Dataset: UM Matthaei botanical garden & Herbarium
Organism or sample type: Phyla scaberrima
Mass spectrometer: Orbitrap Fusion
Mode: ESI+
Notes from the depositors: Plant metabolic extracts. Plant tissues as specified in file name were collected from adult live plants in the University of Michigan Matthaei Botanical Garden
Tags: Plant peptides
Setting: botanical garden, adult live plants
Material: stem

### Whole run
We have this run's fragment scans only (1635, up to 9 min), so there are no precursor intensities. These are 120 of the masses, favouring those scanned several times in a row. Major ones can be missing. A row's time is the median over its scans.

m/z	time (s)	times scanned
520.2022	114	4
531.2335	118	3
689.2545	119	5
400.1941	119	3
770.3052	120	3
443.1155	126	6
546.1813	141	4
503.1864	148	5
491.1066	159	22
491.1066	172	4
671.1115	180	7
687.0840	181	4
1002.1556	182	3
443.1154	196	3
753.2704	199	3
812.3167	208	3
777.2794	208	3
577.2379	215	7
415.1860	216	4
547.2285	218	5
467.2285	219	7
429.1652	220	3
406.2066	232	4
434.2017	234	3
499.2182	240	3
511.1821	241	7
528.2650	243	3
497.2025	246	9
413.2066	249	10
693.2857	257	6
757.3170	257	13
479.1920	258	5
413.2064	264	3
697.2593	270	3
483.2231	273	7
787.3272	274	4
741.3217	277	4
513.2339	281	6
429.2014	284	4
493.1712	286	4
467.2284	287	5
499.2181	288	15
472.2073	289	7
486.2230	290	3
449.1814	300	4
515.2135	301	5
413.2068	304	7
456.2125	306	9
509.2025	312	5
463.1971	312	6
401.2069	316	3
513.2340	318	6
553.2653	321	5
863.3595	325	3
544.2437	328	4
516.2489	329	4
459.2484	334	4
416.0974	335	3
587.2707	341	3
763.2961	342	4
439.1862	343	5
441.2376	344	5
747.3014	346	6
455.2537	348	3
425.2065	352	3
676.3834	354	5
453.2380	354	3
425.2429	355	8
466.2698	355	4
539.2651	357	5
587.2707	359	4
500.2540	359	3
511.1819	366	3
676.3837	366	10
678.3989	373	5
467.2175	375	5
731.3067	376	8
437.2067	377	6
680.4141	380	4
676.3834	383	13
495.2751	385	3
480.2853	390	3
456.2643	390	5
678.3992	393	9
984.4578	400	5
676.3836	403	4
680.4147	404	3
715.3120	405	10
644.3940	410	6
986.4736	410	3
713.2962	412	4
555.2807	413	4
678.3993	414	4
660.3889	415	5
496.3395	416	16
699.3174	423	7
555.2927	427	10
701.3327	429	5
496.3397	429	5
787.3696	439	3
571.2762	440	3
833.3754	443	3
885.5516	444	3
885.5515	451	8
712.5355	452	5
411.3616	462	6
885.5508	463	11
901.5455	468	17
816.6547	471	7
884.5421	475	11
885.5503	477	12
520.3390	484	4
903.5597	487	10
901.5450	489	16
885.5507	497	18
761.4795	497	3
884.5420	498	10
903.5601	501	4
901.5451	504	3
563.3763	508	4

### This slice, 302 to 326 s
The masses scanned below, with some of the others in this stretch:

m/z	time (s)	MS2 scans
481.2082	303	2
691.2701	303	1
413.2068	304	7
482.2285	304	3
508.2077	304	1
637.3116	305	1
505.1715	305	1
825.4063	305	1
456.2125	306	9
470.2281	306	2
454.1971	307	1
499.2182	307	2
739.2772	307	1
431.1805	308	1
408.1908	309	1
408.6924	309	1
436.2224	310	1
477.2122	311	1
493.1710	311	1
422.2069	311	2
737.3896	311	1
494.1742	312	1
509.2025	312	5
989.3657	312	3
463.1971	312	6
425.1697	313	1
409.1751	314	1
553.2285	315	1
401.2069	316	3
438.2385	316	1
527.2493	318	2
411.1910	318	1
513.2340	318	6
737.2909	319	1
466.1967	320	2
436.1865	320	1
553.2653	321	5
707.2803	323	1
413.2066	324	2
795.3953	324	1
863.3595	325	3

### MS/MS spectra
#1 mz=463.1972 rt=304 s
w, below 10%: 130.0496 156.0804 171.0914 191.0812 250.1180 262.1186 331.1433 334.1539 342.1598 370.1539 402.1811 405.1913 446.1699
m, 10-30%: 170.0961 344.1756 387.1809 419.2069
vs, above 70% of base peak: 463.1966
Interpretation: Ion C25H27N4O5+, likely [M+H]+ of C25H26N4O5; structure open. Estimated probability 0.81.
Assigned peaks: 130.0496 = C5H8NO3+; 156.0804 = C11H10N+; 170.0961 = C12H12N+; 171.0914 = C11H11N2+; 191.0812 = C10H11N2O2+; 250.1180 = C12H16N3O3+; 262.1186 = C13H16N3O3+; 331.1433 = C21H19N2O2+; 334.1539 = C20H20N3O2+; 342.1598 = C22H20N3O+; 344.1756 = C22H22N3O+; 370.1539 = C23H20N3O2+ (loss of C2H7NO3); 387.1809 = C23H23N4O2+ (loss of C2H4O3); 402.1811 = C24H24N3O3+ (loss of CH3NO2); 405.1913 = C23H25N4O3+ (loss of C2H2O2); 419.2069 = C24H27N4O3+ (loss of CO2); 446.1699 = C25H24N3O5+ (loss of NH3); 463.1966 = C25H27N4O5+ precursor

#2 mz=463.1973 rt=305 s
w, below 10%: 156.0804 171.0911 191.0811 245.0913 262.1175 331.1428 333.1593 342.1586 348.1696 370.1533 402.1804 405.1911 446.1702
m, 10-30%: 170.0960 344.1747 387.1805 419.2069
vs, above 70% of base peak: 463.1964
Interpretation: Ion C25H27N4O5+, likely [M+H]+ of C25H26N4O5; structure open. Estimated probability 0.81.
Assigned peaks: 156.0804 = C11H10N+; 170.0960 = C12H12N+; 171.0911 = C11H11N2+; 191.0811 = C10H11N2O2+; 245.0913 = C13H13N2O3+; 262.1175 = C13H16N3O3+; 331.1428 = C21H19N2O2+; 333.1593 = C21H21N2O2+; 342.1586 = C22H20N3O+; 344.1747 = C22H22N3O+; 348.1696 = C21H22N3O2+; 387.1805 = C23H23N4O2+ (loss of C2H4O3); 402.1804 = C24H24N3O3+ (loss of CH3NO2); 405.1911 = C23H25N4O3+ (loss of C2H2O2); 419.2069 = C24H27N4O3+ (loss of CO2); 446.1702 = C25H24N3O5+ (loss of NH3); 463.1964 = C25H27N4O5+ precursor

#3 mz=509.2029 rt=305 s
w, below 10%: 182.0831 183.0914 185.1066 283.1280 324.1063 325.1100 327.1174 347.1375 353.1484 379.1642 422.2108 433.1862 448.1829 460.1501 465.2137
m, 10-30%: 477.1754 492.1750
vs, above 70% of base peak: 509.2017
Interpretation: Candidate ion formulas, none certain: C26H29N4O7+ 0.70. Assuming C26H29N4O7+: fragment formulas: 492.1750 C26H26N3O7+, 477.1754 C25H25N4O6+, 465.2137 C25H29N4O5+, 460.1501 C25H22N3O6+, 433.1862 C24H25N4O4+, 379.1642 C22H23N2O4+, 353.1484 C20H21N2O4+, 347.1375 C21H19N2O3+, 327.1174 C14H19N2O7+, 283.1280 C13H19N2O5+, 185.1066 C12H13N2+, 183.0914 C12H11N2+. Neutral losses: NH3 to 492.1750, CH4O to 477.1754, CO2 to 465.2137.

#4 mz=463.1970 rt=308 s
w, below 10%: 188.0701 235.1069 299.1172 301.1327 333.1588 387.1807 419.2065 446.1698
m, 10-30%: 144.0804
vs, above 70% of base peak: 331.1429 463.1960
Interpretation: The ion is C25H27N4O5+. Estimated probability 1.00.
Assigned peaks: 144.0804 = C10H10N+; 235.1069 = C12H15N2O3+; 331.1429 = C21H19N2O2+; 446.1698 = C25H24N3O5+ (loss of NH3); 463.1960 = C25H27N4O5+ precursor

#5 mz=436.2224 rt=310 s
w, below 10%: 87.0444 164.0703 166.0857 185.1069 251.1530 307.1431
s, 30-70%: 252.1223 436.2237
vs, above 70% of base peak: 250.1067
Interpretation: The ion is C25H30N3O4+. Estimated probability 0.96.
Assigned peaks: 87.0444 = C4H7O2+; 164.0703 = C9H10NO2+; 185.1069 = C12H13N2+; 250.1067 = C13H16NO4+; 252.1223 = C13H18NO4+; 307.1431 = C19H19N2O2+; 436.2237 = C25H30N3O4+ precursor

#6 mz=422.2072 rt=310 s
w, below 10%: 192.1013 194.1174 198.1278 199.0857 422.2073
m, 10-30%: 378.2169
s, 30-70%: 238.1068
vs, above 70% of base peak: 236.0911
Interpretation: Ion C24H28N3O4+, likely [M+H]+ of C24H27N3O4; structure open. Estimated probability 0.74.
Assigned peaks: 236.0911 = C12H14NO4+; 238.1068 = C12H16NO4+; 378.2169 = C23H28N3O2+ (loss of CO2); 422.2073 = C24H28N3O4+ precursor

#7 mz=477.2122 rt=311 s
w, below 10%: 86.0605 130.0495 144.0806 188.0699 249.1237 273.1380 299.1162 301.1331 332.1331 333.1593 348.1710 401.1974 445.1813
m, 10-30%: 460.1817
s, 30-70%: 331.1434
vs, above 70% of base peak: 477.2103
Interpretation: Best ion formula, uncertain: C26H29N4O5+. Estimated probability 0.81.
Assigned peaks: 130.0495 = C5H8NO3+; 144.0806 = C10H10N+; 249.1237 = C13H17N2O3+; 331.1434 = C21H19N2O2+; 333.1593 = C21H21N2O2+; 348.1710 = C21H22N3O2+; 477.2103 = C26H29N4O5+ precursor

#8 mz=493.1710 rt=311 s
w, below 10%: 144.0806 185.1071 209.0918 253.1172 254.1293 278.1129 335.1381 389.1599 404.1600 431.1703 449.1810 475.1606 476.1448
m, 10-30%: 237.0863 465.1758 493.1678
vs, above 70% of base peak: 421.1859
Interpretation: Candidate ion formulas, none certain: C25H25N4O7+ 0.84. Top candidate: [M+H]+ of C25H24N4O7. Assuming C25H25N4O7+: fragments: 465.1758 C24H25N4O6+, 421.1859 C23H25N4O4+, 237.0863 C11H13N2O4+. Neutral losses: CO to 465.1758.

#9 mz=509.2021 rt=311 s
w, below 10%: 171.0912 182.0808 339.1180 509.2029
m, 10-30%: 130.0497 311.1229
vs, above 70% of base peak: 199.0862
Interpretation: Candidate ion formulas, none certain: C26H29N4O7+ 0.25. Fragments with one fitting formula: 171.0912 C11H11N2+, 130.0497 C5H8NO3+.

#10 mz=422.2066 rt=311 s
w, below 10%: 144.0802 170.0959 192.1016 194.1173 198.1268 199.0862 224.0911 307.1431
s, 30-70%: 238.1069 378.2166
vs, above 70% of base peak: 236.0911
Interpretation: Ion C24H28N3O4+, likely [M+H]+ of C24H27N3O4; structure open. Estimated probability 0.74.
Assigned peaks: 199.0862 = C12H11N2O+; 224.0911 = C11H14NO4+; 236.0911 = C12H14NO4+; 238.1069 = C12H16NO4+; 378.2166 = C23H28N3O2+ (loss of CO2)

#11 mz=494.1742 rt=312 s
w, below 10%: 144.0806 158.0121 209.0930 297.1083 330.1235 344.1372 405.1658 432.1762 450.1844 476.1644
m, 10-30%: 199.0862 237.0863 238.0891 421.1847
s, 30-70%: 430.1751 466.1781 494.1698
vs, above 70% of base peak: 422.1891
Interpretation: Candidate ion formulas, none certain: C26H28N3O5S+ 0.41. Neutral losses: CO to 466.1781.

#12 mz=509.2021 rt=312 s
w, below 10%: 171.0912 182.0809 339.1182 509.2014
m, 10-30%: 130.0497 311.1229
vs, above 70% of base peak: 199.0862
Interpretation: Candidate ion formulas, none certain: C26H29N4O7+ 0.25. Fragments with one fitting formula: 171.0912 C11H11N2+, 130.0497 C5H8NO3+.

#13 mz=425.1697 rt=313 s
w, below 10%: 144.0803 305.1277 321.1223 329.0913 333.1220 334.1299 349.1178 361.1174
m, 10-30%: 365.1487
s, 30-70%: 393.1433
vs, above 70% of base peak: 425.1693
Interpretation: Ion C23H25N2O6+, likely [M+H]+ of C23H24N2O6; structure open. This scan alone may not settle the call. Estimated probability 0.75.
Assigned peaks: 305.1277 = C19H17N2O2+; 321.1223 = C19H17N2O3+; 333.1220 = C20H17N2O3+ (loss of C3H8O3); 349.1178 = C20H17N2O4+ (loss of C3H8O2); 361.1174 = C21H17N2O4+; 365.1487 = C21H21N2O4+ (loss of C2H4O2); 393.1433 = C22H21N2O5+ (loss of CH4O); 425.1693 = C23H25N2O6+ precursor

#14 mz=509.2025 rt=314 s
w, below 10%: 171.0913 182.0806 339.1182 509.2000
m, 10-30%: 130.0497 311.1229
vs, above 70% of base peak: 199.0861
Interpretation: Best ion formula, uncertain: C25H33O11+. This ion alone may not settle the call. Much of the strong signal is not assigned to this ion.

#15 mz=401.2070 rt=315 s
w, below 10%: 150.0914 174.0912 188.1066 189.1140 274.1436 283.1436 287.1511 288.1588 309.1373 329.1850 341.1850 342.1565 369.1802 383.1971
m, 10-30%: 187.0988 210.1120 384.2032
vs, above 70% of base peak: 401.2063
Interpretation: Ion C22H29N2O5+, likely [M+H]+ of C22H28N2O5; structure open. Estimated probability 0.93.
Assigned peaks: 174.0912 = C11H12NO+; 187.0988 = C12H13NO+•; 188.1066 = C12H14NO+; 210.1120 = C11H16NO3+; 283.1436 = C17H19N2O2+; 287.1511 = C17H21NO3+•; 329.1850 = C19H25N2O3+ (loss of C3H4O2); 341.1850 = C20H25N2O3+ (loss of C2H4O2); 369.1802 = C21H25N2O4+ (loss of CH4O); 383.1971 = C22H27N2O4+ (loss of H2O); 384.2032 = C22H28N2O4+•; 401.2063 = C22H29N2O5+ precursor

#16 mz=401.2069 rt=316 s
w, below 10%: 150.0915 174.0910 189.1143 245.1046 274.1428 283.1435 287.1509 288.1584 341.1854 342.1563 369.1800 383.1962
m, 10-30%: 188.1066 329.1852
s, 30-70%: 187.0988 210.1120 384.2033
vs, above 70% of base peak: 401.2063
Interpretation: Ion C22H29N2O5+, likely [M+H]+ of C22H28N2O5; structure open. Estimated probability 0.93.
Assigned peaks: 174.0910 = C11H12NO+; 187.0988 = C12H13NO+•; 188.1066 = C12H14NO+; 210.1120 = C11H16NO3+; 283.1435 = C17H19N2O2+; 287.1509 = C17H21NO3+•; 329.1852 = C19H25N2O3+ (loss of C3H4O2); 341.1854 = C20H25N2O3+ (loss of C2H4O2); 369.1800 = C21H25N2O4+ (loss of CH4O); 383.1962 = C22H27N2O4+ (loss of H2O); 384.2033 = C22H28N2O4+•; 401.2063 = C22H29N2O5+ precursor

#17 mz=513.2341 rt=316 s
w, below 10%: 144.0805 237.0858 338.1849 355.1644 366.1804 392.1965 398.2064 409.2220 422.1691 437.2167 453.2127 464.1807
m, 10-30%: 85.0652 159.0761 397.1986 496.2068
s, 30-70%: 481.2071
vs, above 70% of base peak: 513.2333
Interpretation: Ion C26H33N4O7+, likely [M+H]+ of C26H32N4O7; structure open. Estimated probability 0.95.
Assigned peaks: 85.0652 = C5H9O+; 144.0805 = C10H10N+; 159.0761 = C6H11N2O3+; 237.0858 = C11H13N2O4+; 338.1849 = C20H24N3O2+; 355.1644 = C20H23N2O4+; 366.1804 = C21H24N3O3+; 392.1965 = C23H26N3O3+; 397.1986 = C22H27N3O4+•; 398.2064 = C22H28N3O4+; 437.2167 = C24H29N4O4+ (loss of C2H4O3); 453.2127 = C24H29N4O5+ (loss of C2H4O2); 464.1807 = C25H26N3O6+; 481.2071 = C25H29N4O6+ (loss of CH4O); 496.2068 = C26H30N3O7+ (loss of NH3); 513.2333 = C26H33N4O7+ precursor

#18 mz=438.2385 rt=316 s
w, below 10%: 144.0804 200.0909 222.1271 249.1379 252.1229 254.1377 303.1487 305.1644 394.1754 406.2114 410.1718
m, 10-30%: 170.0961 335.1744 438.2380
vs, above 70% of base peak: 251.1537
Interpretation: Best ion formula, uncertain: C25H32N3O4+. Estimated probability 0.60.
Assigned peaks: 144.0804 = C10H10N+; 170.0961 = C12H12N+; 249.1379 = C17H17N2+; 251.1537 = C17H19N2+; 252.1229 = C13H18NO4+; 254.1377 = C13H20NO4+; 335.1744 = C21H23N2O2+; 406.2114 = C24H28N3O3+ (loss of CH4O); 438.2380 = C25H32N3O4+ precursor

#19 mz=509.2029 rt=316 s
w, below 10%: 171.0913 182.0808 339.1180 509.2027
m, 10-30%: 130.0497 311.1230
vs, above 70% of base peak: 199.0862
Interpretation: Fragments with one fitting formula: 171.0913 C11H11N2+, 130.0497 C5H8NO3+.

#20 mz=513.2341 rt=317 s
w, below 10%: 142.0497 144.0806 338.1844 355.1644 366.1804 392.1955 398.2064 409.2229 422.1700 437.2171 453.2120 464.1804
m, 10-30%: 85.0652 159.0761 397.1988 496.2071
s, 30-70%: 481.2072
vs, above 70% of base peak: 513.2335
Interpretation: Ion C26H33N4O7+, likely [M+H]+ of C26H32N4O7; structure open. Estimated probability 0.95.
Assigned peaks: 85.0652 = C5H9O+; 142.0497 = C6H8NO3+; 144.0806 = C10H10N+; 159.0761 = C6H11N2O3+; 355.1644 = C20H23N2O4+; 366.1804 = C21H24N3O3+; 392.1955 = C23H26N3O3+; 397.1988 = C22H27N3O4+•; 398.2064 = C22H28N3O4+; 409.2229 = C23H29N4O3+; 422.1700 = C23H24N3O5+ (loss of C3H9NO2); 437.2171 = C24H29N4O4+ (loss of C2H4O3); 453.2120 = C24H29N4O5+ (loss of C2H4O2); 464.1804 = C25H26N3O6+; 481.2072 = C25H29N4O6+ (loss of CH4O); 496.2071 = C26H30N3O7+ (loss of NH3); 513.2335 = C26H33N4O7+ precursor

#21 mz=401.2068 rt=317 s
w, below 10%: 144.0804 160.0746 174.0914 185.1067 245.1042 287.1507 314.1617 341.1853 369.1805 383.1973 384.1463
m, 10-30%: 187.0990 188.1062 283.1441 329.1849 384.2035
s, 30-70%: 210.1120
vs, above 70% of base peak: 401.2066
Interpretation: Ion C22H29N2O5+, likely [M+H]+ of C22H28N2O5; structure open. Estimated probability 0.93.
Assigned peaks: 144.0804 = C10H10N+; 160.0746 = C10H10NO+; 174.0914 = C11H12NO+; 185.1067 = C12H13N2+; 187.0990 = C12H13NO+•; 188.1062 = C12H14NO+; 210.1120 = C11H16NO3+; 283.1441 = C17H19N2O2+; 287.1507 = C17H21NO3+•; 329.1849 = C19H25N2O3+ (loss of C3H4O2); 341.1853 = C20H25N2O3+ (loss of C2H4O2); 369.1805 = C21H25N2O4+ (loss of CH4O); 384.2035 = C22H28N2O4+•; 401.2066 = C22H29N2O5+ precursor

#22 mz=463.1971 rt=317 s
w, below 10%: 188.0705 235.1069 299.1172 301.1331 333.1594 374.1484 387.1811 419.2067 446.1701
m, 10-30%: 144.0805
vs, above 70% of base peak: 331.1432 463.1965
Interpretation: The ion is C25H27N4O5+. Estimated probability 1.00.
Assigned peaks: 144.0805 = C10H10N+; 235.1069 = C12H15N2O3+; 331.1432 = C21H19N2O2+; 446.1701 = C25H24N3O5+ (loss of NH3); 463.1965 = C25H27N4O5+ precursor

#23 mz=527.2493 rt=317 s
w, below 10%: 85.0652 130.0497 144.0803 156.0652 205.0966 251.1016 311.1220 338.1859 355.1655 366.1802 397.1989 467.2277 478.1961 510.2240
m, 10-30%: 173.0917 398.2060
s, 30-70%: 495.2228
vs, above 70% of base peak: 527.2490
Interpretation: Ion C27H35N4O7+, likely [M+H]+ of C27H34N4O7; structure open. Estimated probability 0.86.
Assigned peaks: 85.0652 = C5H9O+; 130.0497 = C5H8NO3+; 144.0803 = C10H10N+; 156.0652 = C7H10NO3+; 173.0917 = C7H13N2O3+; 205.0966 = C11H13N2O2+; 251.1016 = C12H15N2O4+; 338.1859 = C20H24N3O2+; 355.1655 = C20H23N2O4+; 366.1802 = C21H24N3O3+; 397.1989 = C22H27N3O4+•; 398.2060 = C22H28N3O4+; 467.2277 = C25H31N4O5+ (loss of C2H4O2); 478.1961 = C26H28N3O6+; 495.2228 = C26H31N4O6+ (loss of CH4O); 510.2240 = C27H32N3O7+ (loss of NH3); 527.2490 = C27H35N4O7+ precursor

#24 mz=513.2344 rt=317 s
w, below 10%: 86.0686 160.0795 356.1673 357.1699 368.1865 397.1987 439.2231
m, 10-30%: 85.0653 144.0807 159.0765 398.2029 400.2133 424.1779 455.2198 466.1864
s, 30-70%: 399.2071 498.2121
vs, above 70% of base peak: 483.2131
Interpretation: The ion is C26H33N4O7+. This scan alone may not settle the call.

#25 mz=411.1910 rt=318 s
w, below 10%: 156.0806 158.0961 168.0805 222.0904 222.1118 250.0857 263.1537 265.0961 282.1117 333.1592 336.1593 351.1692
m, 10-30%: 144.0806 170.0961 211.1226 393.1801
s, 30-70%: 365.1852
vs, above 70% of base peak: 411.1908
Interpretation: Ion C23H27N2O5+, likely [M+H]+ of C23H26N2O5; structure open. Estimated probability 0.96.
Assigned peaks: 144.0806 = C10H10N+; 156.0806 = C11H10N+; 158.0961 = C11H12N+; 168.0805 = C12H10N+; 170.0961 = C12H12N+; 211.1226 = C14H15N2+; 222.0904 = C15H12NO+; 222.1118 = C12H16NO3+; 250.0857 = C16H12NO2+; 263.1537 = C18H19N2+; 265.0961 = C16H13N2O2+; 282.1117 = C17H16NO3+; 333.1592 = C21H21N2O2+ (loss of C2H6O3); 336.1593 = C21H22NO3+ (loss of C2H5NO2); 351.1692 = C21H23N2O3+ (loss of C2H4O2); 365.1852 = C22H25N2O3+ (loss of CH2O2); 393.1801 = C23H25N2O4+ (loss of H2O); 411.1908 = C23H27N2O5+ precursor

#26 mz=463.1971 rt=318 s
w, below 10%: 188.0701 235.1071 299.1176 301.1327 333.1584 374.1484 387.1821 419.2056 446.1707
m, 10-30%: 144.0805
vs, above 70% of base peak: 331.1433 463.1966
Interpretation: The ion is C25H27N4O5+. Estimated probability 1.00.
Assigned peaks: 144.0805 = C10H10N+; 235.1071 = C12H15N2O3+; 331.1433 = C21H19N2O2+; 446.1707 = C25H24N3O5+ (loss of NH3); 463.1966 = C25H27N4O5+ precursor

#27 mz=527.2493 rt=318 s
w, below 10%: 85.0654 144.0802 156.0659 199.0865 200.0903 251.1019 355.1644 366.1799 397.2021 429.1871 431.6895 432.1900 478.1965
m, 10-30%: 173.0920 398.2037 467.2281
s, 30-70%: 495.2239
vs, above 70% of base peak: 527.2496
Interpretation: Ion C27H35N4O7+, likely [M+H]+ of C27H34N4O7; structure open. Estimated probability 0.86.
Assigned peaks: 85.0654 = C5H9O+; 144.0802 = C10H10N+; 156.0659 = C7H10NO3+; 173.0920 = C7H13N2O3+; 199.0865 = C12H11N2O+; 200.0903 = C7H12N4O3+•; 251.1019 = C12H15N2O4+; 355.1644 = C20H23N2O4+; 366.1799 = C21H24N3O3+; 397.2021 = C25H25N4O+; 398.2037 = C19H30N2O7+•; 432.1900 = C25H26N3O4+; 467.2281 = C25H31N4O5+ (loss of C2H4O2); 478.1965 = C26H28N3O6+; 495.2239 = C26H31N4O6+ (loss of CH4O); 527.2496 = C27H35N4O7+ precursor

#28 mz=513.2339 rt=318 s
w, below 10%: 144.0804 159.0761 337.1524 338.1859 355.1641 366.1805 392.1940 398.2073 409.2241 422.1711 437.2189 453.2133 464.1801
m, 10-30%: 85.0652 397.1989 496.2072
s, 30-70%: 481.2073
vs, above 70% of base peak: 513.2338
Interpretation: Ion C26H33N4O7+, likely [M+H]+ of C26H32N4O7; structure open. Estimated probability 0.95.
Assigned peaks: 85.0652 = C5H9O+; 144.0804 = C10H10N+; 159.0761 = C6H11N2O3+; 337.1524 = C17H23NO6+•; 338.1859 = C20H24N3O2+; 355.1641 = C20H23N2O4+; 366.1805 = C21H24N3O3+; 397.1989 = C22H27N3O4+•; 398.2073 = C22H28N3O4+; 422.1711 = C23H24N3O5+ (loss of C3H9NO2); 453.2133 = C24H29N4O5+ (loss of C2H4O2); 464.1801 = C25H26N3O6+; 481.2073 = C25H29N4O6+ (loss of CH4O); 496.2072 = C26H30N3O7+ (loss of NH3); 513.2338 = C26H33N4O7+ precursor

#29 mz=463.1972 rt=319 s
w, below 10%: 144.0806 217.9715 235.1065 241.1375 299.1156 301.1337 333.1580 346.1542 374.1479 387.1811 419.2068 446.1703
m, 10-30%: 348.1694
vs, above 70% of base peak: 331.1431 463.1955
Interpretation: The ion is C25H27N4O5+. Estimated probability 1.00.
Assigned peaks: 144.0806 = C10H10N+; 235.1065 = C12H15N2O3+; 331.1431 = C21H19N2O2+; 348.1694 = C21H22N3O2+; 387.1811 = C23H23N4O2+ (loss of C2H4O3); 419.2068 = C24H27N4O3+ (loss of CO2); 446.1703 = C25H24N3O5+ (loss of NH3); 463.1955 = C25H27N4O5+ precursor

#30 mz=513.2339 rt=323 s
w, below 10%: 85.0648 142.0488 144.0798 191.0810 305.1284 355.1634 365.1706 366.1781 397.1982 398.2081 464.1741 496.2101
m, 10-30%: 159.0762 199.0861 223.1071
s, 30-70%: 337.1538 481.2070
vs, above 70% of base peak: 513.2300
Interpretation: Candidate ion formulas, none certain: C26H33N4O7+ 0.70. Top candidate: [M+H]+ of C26H32N4O7. Assuming C26H33N4O7+: peaks explained: 481.2070 C25H29N4O6+, 365.1706 C18H25N2O6+, 337.1538 C20H21N2O3+, 305.1284 C19H17N2O2+, 223.1071 C11H15N2O3+, 199.0861 C12H11N2O+, 191.0810 C10H11N2O2+, 159.0762 C6H11N2O3+, 144.0798 C10H10N+, 142.0488 C6H8NO3+, 85.0648 C5H9O+. Neutral losses: CH4O to 481.2070.

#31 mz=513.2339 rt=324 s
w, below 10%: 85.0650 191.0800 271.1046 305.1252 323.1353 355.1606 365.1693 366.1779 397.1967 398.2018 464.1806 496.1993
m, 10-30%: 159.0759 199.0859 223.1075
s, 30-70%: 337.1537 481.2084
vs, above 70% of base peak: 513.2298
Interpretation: Candidate ion formulas, none certain: C26H33N4O7+ 0.17. Neutral losses: CH4O to 481.2084. Fragments with one fitting formula: 159.0759 C6H11N2O3+, 85.0650 C5H9O+.

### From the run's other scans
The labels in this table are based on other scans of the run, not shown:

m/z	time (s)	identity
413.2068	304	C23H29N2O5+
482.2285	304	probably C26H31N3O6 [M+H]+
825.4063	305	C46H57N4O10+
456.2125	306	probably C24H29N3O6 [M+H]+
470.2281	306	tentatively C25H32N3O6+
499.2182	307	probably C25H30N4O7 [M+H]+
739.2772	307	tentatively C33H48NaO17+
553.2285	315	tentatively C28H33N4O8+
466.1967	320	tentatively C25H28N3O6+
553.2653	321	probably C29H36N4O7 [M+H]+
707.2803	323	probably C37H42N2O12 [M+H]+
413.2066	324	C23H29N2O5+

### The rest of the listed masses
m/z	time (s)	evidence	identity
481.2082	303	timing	probably [M+H-H2O]+ of the molecule that gives 499.2182 (C25H30N4O7)
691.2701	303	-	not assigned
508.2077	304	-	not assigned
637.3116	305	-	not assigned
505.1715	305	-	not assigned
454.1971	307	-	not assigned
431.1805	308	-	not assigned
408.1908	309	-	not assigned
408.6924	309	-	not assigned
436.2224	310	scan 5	C25H30N3O4+
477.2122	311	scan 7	tentatively C26H29N4O5+
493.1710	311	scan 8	not assigned
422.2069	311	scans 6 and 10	probably C24H27N3O4 [M+H]+
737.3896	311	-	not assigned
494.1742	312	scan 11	not assigned
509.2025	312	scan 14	tentatively C25H33O11+ (the spectrum may be mixed)
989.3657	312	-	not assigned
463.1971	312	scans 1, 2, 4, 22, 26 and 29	probably C25H26N4O5 [M+H]+
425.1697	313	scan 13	probably C23H24N2O6 [M+H]+
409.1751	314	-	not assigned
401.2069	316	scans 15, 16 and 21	probably C22H28N2O5 [M+H]+
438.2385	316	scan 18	tentatively C25H32N3O4+
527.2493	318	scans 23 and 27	probably C27H34N4O7 [M+H]+
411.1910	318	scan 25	probably C23H26N2O5 [M+H]+
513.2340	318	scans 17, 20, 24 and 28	probably C26H32N4O7 [M+H]+
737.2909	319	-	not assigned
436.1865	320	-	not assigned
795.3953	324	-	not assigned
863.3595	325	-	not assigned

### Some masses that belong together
- At 307 s, 2 masses probably come from one molecule, C25H30N4O7: 499.2182 [M+H]+ and 481.2082 [M+H-H2O]+.